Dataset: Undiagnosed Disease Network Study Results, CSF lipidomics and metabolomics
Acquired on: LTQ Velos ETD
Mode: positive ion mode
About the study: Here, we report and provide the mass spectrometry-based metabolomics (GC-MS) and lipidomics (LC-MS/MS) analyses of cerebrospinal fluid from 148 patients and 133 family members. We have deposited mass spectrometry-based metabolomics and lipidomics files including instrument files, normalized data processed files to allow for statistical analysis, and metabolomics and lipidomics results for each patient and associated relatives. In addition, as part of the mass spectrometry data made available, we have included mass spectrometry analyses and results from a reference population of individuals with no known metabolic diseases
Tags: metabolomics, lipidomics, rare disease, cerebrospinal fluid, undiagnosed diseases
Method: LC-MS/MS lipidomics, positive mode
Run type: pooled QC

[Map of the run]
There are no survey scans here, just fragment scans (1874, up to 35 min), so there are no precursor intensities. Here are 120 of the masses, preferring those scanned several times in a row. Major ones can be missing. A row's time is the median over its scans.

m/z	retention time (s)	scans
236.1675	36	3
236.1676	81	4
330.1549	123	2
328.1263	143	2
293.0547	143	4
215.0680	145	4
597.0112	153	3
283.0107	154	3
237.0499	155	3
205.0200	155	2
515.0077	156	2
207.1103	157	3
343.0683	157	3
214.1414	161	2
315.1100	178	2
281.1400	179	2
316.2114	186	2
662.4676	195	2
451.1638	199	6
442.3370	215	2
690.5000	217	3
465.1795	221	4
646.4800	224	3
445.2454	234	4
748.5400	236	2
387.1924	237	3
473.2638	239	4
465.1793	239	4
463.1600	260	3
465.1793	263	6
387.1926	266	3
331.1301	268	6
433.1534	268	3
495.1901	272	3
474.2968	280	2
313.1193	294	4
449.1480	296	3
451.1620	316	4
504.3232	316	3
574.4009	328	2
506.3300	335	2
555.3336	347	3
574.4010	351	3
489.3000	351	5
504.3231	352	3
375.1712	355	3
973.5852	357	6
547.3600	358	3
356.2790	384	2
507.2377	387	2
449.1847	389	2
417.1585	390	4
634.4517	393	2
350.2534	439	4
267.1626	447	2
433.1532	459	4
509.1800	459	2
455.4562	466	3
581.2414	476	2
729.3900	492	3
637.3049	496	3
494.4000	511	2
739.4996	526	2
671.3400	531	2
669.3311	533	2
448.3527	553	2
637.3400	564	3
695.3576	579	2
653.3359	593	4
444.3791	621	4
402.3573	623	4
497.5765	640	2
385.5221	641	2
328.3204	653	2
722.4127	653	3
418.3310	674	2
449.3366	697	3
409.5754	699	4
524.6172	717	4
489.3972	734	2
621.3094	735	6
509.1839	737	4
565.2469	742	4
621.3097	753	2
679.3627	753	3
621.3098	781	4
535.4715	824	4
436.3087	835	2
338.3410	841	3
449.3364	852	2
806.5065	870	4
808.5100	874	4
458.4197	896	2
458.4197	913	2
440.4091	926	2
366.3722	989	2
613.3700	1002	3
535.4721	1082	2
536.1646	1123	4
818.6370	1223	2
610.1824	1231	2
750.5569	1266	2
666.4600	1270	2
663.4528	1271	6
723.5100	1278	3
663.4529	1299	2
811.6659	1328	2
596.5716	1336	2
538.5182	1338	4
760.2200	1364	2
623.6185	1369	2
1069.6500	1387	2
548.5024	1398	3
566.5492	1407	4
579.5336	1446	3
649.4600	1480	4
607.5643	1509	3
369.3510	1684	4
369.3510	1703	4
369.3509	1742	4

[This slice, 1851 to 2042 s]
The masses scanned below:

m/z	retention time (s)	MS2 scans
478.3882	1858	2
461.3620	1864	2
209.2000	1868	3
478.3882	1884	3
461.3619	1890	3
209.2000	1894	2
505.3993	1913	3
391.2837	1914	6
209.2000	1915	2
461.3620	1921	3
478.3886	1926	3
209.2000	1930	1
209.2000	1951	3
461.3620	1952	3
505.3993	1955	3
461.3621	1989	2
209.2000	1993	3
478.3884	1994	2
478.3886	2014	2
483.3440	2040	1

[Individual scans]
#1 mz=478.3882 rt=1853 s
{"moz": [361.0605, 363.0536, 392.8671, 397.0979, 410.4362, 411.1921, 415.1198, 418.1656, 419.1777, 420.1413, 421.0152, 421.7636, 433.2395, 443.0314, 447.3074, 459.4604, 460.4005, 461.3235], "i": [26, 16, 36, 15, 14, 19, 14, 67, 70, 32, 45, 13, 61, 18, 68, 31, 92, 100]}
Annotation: Best ion formula, uncertain: C29H52NO4+. This scan alone may not settle the call. Much of the strong signal is not assigned to this ion.

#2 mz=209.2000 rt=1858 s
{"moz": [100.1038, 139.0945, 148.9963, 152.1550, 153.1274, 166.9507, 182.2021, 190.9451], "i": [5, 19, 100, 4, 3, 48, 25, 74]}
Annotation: Reads as siloxane background ion. This scan alone may not settle the call.

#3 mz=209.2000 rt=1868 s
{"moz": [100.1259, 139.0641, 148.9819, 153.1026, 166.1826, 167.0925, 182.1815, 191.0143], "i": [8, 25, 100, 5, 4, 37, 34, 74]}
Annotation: Reads as siloxane background ion. This scan alone may not settle the call.

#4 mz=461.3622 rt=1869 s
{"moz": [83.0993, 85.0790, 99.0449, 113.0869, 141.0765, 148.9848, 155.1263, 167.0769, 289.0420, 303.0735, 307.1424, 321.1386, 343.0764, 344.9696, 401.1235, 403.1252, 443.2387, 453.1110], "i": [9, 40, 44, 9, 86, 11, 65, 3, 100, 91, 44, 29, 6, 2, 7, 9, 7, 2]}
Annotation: Small ions: 141.0765 C5H9N4O+, 99.0449 C5H7O2+.

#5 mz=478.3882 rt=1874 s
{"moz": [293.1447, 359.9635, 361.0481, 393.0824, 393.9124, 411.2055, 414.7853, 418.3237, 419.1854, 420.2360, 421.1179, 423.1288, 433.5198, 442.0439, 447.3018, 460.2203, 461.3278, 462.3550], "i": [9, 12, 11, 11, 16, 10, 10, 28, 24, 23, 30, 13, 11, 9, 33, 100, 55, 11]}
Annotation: Best ion formula, uncertain: C29H52NO4+. This scan alone may not settle the call. Much of the strong signal is not assigned to this ion.

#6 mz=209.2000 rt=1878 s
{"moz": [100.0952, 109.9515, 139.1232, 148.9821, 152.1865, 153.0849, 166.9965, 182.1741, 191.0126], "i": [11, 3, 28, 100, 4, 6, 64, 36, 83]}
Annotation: Reads as siloxane background ion. This scan alone may not settle the call.

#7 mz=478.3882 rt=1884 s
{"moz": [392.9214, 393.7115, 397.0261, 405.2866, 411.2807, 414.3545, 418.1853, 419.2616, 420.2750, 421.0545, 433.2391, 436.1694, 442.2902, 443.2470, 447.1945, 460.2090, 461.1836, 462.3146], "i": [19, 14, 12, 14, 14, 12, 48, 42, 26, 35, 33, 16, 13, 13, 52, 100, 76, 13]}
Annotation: Best ion formula, uncertain: C29H52NO4+. This scan alone may not settle the call. Much of the strong signal is not assigned to this ion.

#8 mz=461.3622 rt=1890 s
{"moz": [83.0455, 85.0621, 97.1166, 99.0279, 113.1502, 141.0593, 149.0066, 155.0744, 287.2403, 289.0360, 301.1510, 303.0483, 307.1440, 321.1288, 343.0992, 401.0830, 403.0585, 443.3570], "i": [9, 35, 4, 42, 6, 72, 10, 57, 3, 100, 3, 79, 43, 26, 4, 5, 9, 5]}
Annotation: Best ion formula, uncertain: C29H49O4+. Another ion of the same compound would help confirm this. Much of the strong signal is not assigned to this ion.

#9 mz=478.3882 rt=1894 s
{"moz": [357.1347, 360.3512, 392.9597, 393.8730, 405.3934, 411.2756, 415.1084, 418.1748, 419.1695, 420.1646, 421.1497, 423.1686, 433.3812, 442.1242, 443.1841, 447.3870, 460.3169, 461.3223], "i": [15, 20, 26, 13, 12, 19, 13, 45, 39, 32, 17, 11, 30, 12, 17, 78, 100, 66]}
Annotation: Best ion formula, uncertain: C29H52NO4+. This scan alone may not settle the call. Much of the strong signal is not assigned to this ion.

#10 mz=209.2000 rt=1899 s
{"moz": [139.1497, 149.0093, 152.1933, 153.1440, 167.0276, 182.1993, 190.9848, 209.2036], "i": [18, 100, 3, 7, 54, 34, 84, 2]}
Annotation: Best ion formula, uncertain: C13H25N2+. This scan alone may not settle the call. Much of the strong signal is not assigned to this ion.

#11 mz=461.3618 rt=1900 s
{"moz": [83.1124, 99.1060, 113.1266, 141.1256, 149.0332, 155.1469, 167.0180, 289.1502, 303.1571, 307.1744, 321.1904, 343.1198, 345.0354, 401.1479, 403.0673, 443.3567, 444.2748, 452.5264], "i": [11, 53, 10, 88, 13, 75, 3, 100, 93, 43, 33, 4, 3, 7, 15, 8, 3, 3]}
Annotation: Best ion formula, uncertain: C29H49O4+. Another ion of the same compound would help confirm this. Much of the strong signal is not assigned to this ion.

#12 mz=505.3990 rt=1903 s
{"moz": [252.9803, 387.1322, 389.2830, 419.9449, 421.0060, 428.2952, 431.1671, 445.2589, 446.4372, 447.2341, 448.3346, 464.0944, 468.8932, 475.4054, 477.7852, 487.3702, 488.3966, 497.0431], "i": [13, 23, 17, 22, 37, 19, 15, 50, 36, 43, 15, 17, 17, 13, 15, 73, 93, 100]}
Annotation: Best ion formula, uncertain: C30H53N2O4+. This scan alone may not settle the call.

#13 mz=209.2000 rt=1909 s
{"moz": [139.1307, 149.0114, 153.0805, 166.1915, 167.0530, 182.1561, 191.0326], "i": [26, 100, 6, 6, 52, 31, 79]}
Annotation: Best ion formula, uncertain: C13H25N2+. This scan alone may not settle the call. Much of the strong signal is not assigned to this ion.

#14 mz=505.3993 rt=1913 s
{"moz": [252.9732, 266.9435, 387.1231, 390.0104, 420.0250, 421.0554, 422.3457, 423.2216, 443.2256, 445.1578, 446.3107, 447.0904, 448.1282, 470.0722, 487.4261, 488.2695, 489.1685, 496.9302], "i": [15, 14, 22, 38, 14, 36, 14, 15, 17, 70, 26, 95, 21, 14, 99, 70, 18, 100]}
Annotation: Best ion formula, uncertain: C30H53N2O4+. This scan alone may not settle the call. Much of the strong signal is not assigned to this ion.

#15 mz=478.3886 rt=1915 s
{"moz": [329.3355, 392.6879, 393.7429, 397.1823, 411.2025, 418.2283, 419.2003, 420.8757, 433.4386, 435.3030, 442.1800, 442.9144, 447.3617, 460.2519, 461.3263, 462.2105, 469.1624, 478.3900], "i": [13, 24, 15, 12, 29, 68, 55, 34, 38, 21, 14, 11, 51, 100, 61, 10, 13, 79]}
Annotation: Best ion formula, uncertain: C29H52NO4+. This scan alone may not settle the call. Much of the strong signal is not assigned to this ion.

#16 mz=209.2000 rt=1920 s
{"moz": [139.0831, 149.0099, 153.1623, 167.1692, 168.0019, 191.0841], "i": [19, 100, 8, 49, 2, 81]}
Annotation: Best ion formula, uncertain: C13H25N2+. This scan alone may not settle the call. Much of the strong signal is not assigned to this ion.

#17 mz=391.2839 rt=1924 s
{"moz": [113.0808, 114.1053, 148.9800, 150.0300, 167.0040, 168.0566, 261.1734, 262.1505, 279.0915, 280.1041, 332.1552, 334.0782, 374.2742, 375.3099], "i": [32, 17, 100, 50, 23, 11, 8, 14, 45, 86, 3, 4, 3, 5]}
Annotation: Best ion formula, uncertain: C24H39O4+. This scan alone may not settle the call. Much of the strong signal is not assigned to this ion.

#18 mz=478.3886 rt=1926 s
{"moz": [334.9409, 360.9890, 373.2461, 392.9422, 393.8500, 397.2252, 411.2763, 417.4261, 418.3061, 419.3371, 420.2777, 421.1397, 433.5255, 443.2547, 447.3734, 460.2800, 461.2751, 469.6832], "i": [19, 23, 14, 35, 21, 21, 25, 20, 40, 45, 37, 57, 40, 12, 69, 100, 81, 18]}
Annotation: Best ion formula, uncertain: C29H52NO4+. Much of the strong signal is not assigned to this ion.

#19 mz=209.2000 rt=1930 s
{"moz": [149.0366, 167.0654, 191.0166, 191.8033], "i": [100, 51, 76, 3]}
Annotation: Best ion formula, uncertain: C13H25N2+. This scan alone may not settle the call. Much of the strong signal is not assigned to this ion.

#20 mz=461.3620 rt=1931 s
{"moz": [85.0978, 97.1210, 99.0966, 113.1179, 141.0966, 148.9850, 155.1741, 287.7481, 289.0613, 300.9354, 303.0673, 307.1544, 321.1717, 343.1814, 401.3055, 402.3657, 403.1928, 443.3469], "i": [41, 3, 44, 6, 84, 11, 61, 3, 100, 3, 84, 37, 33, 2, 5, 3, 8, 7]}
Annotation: Best ion formula, uncertain: C29H49O4+. Another ion of the same compound would help confirm this. Much of the strong signal is not assigned to this ion.

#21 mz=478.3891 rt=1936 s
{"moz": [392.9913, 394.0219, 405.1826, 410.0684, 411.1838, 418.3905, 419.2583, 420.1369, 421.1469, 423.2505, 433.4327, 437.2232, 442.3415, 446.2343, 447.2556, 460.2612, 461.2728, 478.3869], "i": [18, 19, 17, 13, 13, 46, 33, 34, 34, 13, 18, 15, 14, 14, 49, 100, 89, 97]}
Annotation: Best ion formula, uncertain: C29H52NO4+. This scan alone may not settle the call. Much of the strong signal is not assigned to this ion.

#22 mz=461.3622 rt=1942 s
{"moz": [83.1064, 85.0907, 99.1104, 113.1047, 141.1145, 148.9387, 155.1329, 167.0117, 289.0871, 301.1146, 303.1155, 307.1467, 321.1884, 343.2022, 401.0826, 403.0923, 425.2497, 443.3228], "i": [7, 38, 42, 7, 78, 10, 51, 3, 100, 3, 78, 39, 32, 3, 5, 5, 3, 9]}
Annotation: Best ion formula, uncertain: C29H49O4+. This scan alone may not settle the call. Much of the strong signal is not assigned to this ion.

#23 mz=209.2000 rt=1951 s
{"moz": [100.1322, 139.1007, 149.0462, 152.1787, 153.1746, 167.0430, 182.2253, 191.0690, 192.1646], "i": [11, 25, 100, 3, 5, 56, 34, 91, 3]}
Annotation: Reads as siloxane background ion.

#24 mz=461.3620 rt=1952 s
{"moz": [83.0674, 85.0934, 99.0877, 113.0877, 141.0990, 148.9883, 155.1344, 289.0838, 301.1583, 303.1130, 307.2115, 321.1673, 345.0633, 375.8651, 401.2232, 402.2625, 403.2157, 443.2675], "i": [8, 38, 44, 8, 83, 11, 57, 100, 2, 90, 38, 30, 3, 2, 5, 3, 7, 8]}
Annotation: Best ion formula, uncertain: C29H49O4+. This scan alone may not settle the call. Much of the strong signal is not assigned to this ion.

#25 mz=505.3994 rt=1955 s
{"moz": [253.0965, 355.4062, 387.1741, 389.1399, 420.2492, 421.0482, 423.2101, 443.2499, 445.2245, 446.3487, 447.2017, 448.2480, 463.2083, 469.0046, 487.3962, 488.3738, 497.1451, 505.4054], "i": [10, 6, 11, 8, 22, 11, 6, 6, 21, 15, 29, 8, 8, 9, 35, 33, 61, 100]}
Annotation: Best ion formula, uncertain: C30H53N2O4+.

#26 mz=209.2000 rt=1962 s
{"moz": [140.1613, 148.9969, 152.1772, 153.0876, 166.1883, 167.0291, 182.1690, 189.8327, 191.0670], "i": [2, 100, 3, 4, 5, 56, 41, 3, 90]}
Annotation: Reads as siloxane background ion. This scan alone may not settle the call.

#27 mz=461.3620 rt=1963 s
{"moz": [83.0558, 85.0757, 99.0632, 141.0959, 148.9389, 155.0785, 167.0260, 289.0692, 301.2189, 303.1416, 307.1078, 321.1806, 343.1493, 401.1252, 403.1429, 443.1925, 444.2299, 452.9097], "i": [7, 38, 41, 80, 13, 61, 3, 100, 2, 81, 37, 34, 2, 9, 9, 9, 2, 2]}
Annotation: Best ion formula, uncertain: C29H49O4+. This scan alone may not settle the call. Much of the strong signal is not assigned to this ion.

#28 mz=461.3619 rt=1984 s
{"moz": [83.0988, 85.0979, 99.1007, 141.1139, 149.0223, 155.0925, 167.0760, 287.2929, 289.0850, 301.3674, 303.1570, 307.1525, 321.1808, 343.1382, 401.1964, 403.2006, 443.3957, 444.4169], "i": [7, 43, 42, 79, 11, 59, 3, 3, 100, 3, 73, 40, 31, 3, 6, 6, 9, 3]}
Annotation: Best ion formula, uncertain: C29H49O4+. Another ion of the same compound would help confirm this. Much of the strong signal is not assigned to this ion.

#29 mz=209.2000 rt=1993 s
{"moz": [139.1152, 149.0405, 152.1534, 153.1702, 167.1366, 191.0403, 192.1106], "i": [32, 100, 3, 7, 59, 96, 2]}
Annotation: Best ion formula, uncertain: C13H25N2+. This scan alone may not settle the call. Much of the strong signal is not assigned to this ion.

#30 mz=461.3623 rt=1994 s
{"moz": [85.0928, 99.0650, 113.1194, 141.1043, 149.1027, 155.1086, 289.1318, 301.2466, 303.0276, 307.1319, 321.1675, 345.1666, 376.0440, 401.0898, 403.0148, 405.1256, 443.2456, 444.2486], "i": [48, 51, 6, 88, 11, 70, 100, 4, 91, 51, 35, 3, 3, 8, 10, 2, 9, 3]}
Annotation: Best ion formula, uncertain: C29H49O4+. Another ion of the same compound would help confirm this. Much of the strong signal is not assigned to this ion.

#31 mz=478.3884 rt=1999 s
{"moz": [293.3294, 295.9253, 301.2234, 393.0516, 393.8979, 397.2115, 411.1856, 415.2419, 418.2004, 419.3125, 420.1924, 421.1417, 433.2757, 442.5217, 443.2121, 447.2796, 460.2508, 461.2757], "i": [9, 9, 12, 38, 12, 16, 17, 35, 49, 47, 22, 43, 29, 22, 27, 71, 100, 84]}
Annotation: Best ion formula, uncertain: C29H52NO4+. This scan alone may not settle the call. Much of the strong signal is not assigned to this ion.

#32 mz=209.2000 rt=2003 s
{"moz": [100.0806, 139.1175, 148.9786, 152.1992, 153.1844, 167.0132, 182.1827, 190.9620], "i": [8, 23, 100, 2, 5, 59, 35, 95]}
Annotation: Best ion formula, uncertain: C13H25N2+. This scan alone may not settle the call. Much of the strong signal is not assigned to this ion.

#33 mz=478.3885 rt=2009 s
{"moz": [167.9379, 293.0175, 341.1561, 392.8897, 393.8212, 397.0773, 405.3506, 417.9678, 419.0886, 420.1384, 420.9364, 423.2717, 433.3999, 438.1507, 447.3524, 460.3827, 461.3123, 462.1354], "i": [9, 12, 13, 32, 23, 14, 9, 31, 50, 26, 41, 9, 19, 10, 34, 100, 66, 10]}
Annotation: Best ion formula, uncertain: C29H52NO4+. This scan alone may not settle the call. Much of the strong signal is not assigned to this ion.

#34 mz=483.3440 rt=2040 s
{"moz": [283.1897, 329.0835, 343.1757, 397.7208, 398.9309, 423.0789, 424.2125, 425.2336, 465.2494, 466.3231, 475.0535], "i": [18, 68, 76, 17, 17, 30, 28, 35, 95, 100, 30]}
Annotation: Best ion formula, uncertain: C29H48NaO4+. Another ion of the same compound would help confirm this.

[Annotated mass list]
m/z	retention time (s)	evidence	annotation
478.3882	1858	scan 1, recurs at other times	tentatively C29H52NO4+ (the spectrum may be mixed) (perhaps background, or a peak's tail)
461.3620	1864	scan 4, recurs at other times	unassigned (perhaps background, or a peak's tail)
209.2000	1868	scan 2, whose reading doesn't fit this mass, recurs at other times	unassigned (perhaps background, or a peak's tail)
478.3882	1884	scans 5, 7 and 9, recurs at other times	tentatively C29H52NO4+ (the spectrum may be mixed) (perhaps background, or a peak's tail)
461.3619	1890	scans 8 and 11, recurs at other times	tentatively C29H49O4+ (the spectrum may be mixed) (perhaps background, or a peak's tail)
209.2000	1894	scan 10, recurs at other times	tentatively C13H25N2+ (the spectrum may be mixed) (perhaps background, or a peak's tail)
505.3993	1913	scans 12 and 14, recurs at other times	tentatively C30H53N2O4+ (perhaps background, or a peak's tail)
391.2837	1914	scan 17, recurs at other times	tentatively C24H39O4+ (the spectrum may be mixed) (perhaps background, or a peak's tail)
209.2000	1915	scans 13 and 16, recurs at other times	tentatively C13H25N2+ (the spectrum may be mixed) (perhaps background, or a peak's tail)
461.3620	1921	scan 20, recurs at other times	tentatively C29H49O4+ (the spectrum may be mixed) (perhaps background, or a peak's tail)
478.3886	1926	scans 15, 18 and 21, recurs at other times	tentatively C29H52NO4+ (the spectrum may be mixed) (perhaps background, or a peak's tail)
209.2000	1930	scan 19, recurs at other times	tentatively C13H25N2+ (the spectrum may be mixed) (perhaps background, or a peak's tail)
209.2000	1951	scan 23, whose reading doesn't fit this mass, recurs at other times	unassigned (perhaps background, or a peak's tail)
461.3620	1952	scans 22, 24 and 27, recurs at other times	tentatively C29H49O4+ (the spectrum may be mixed) (perhaps background, or a peak's tail)
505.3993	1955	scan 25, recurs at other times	tentatively C30H53N2O4+ (perhaps background, or a peak's tail)
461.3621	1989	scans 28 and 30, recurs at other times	tentatively C29H49O4+ (the spectrum may be mixed) (perhaps background, or a peak's tail)
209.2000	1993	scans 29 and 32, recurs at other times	tentatively C13H25N2+ (the spectrum may be mixed) (perhaps background, or a peak's tail)
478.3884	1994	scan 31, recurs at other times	tentatively C29H52NO4+ (the spectrum may be mixed) (perhaps background, or a peak's tail)
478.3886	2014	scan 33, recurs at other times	tentatively C29H52NO4+ (the spectrum may be mixed) (perhaps background, or a peak's tail)
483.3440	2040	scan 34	tentatively C29H48NaO4+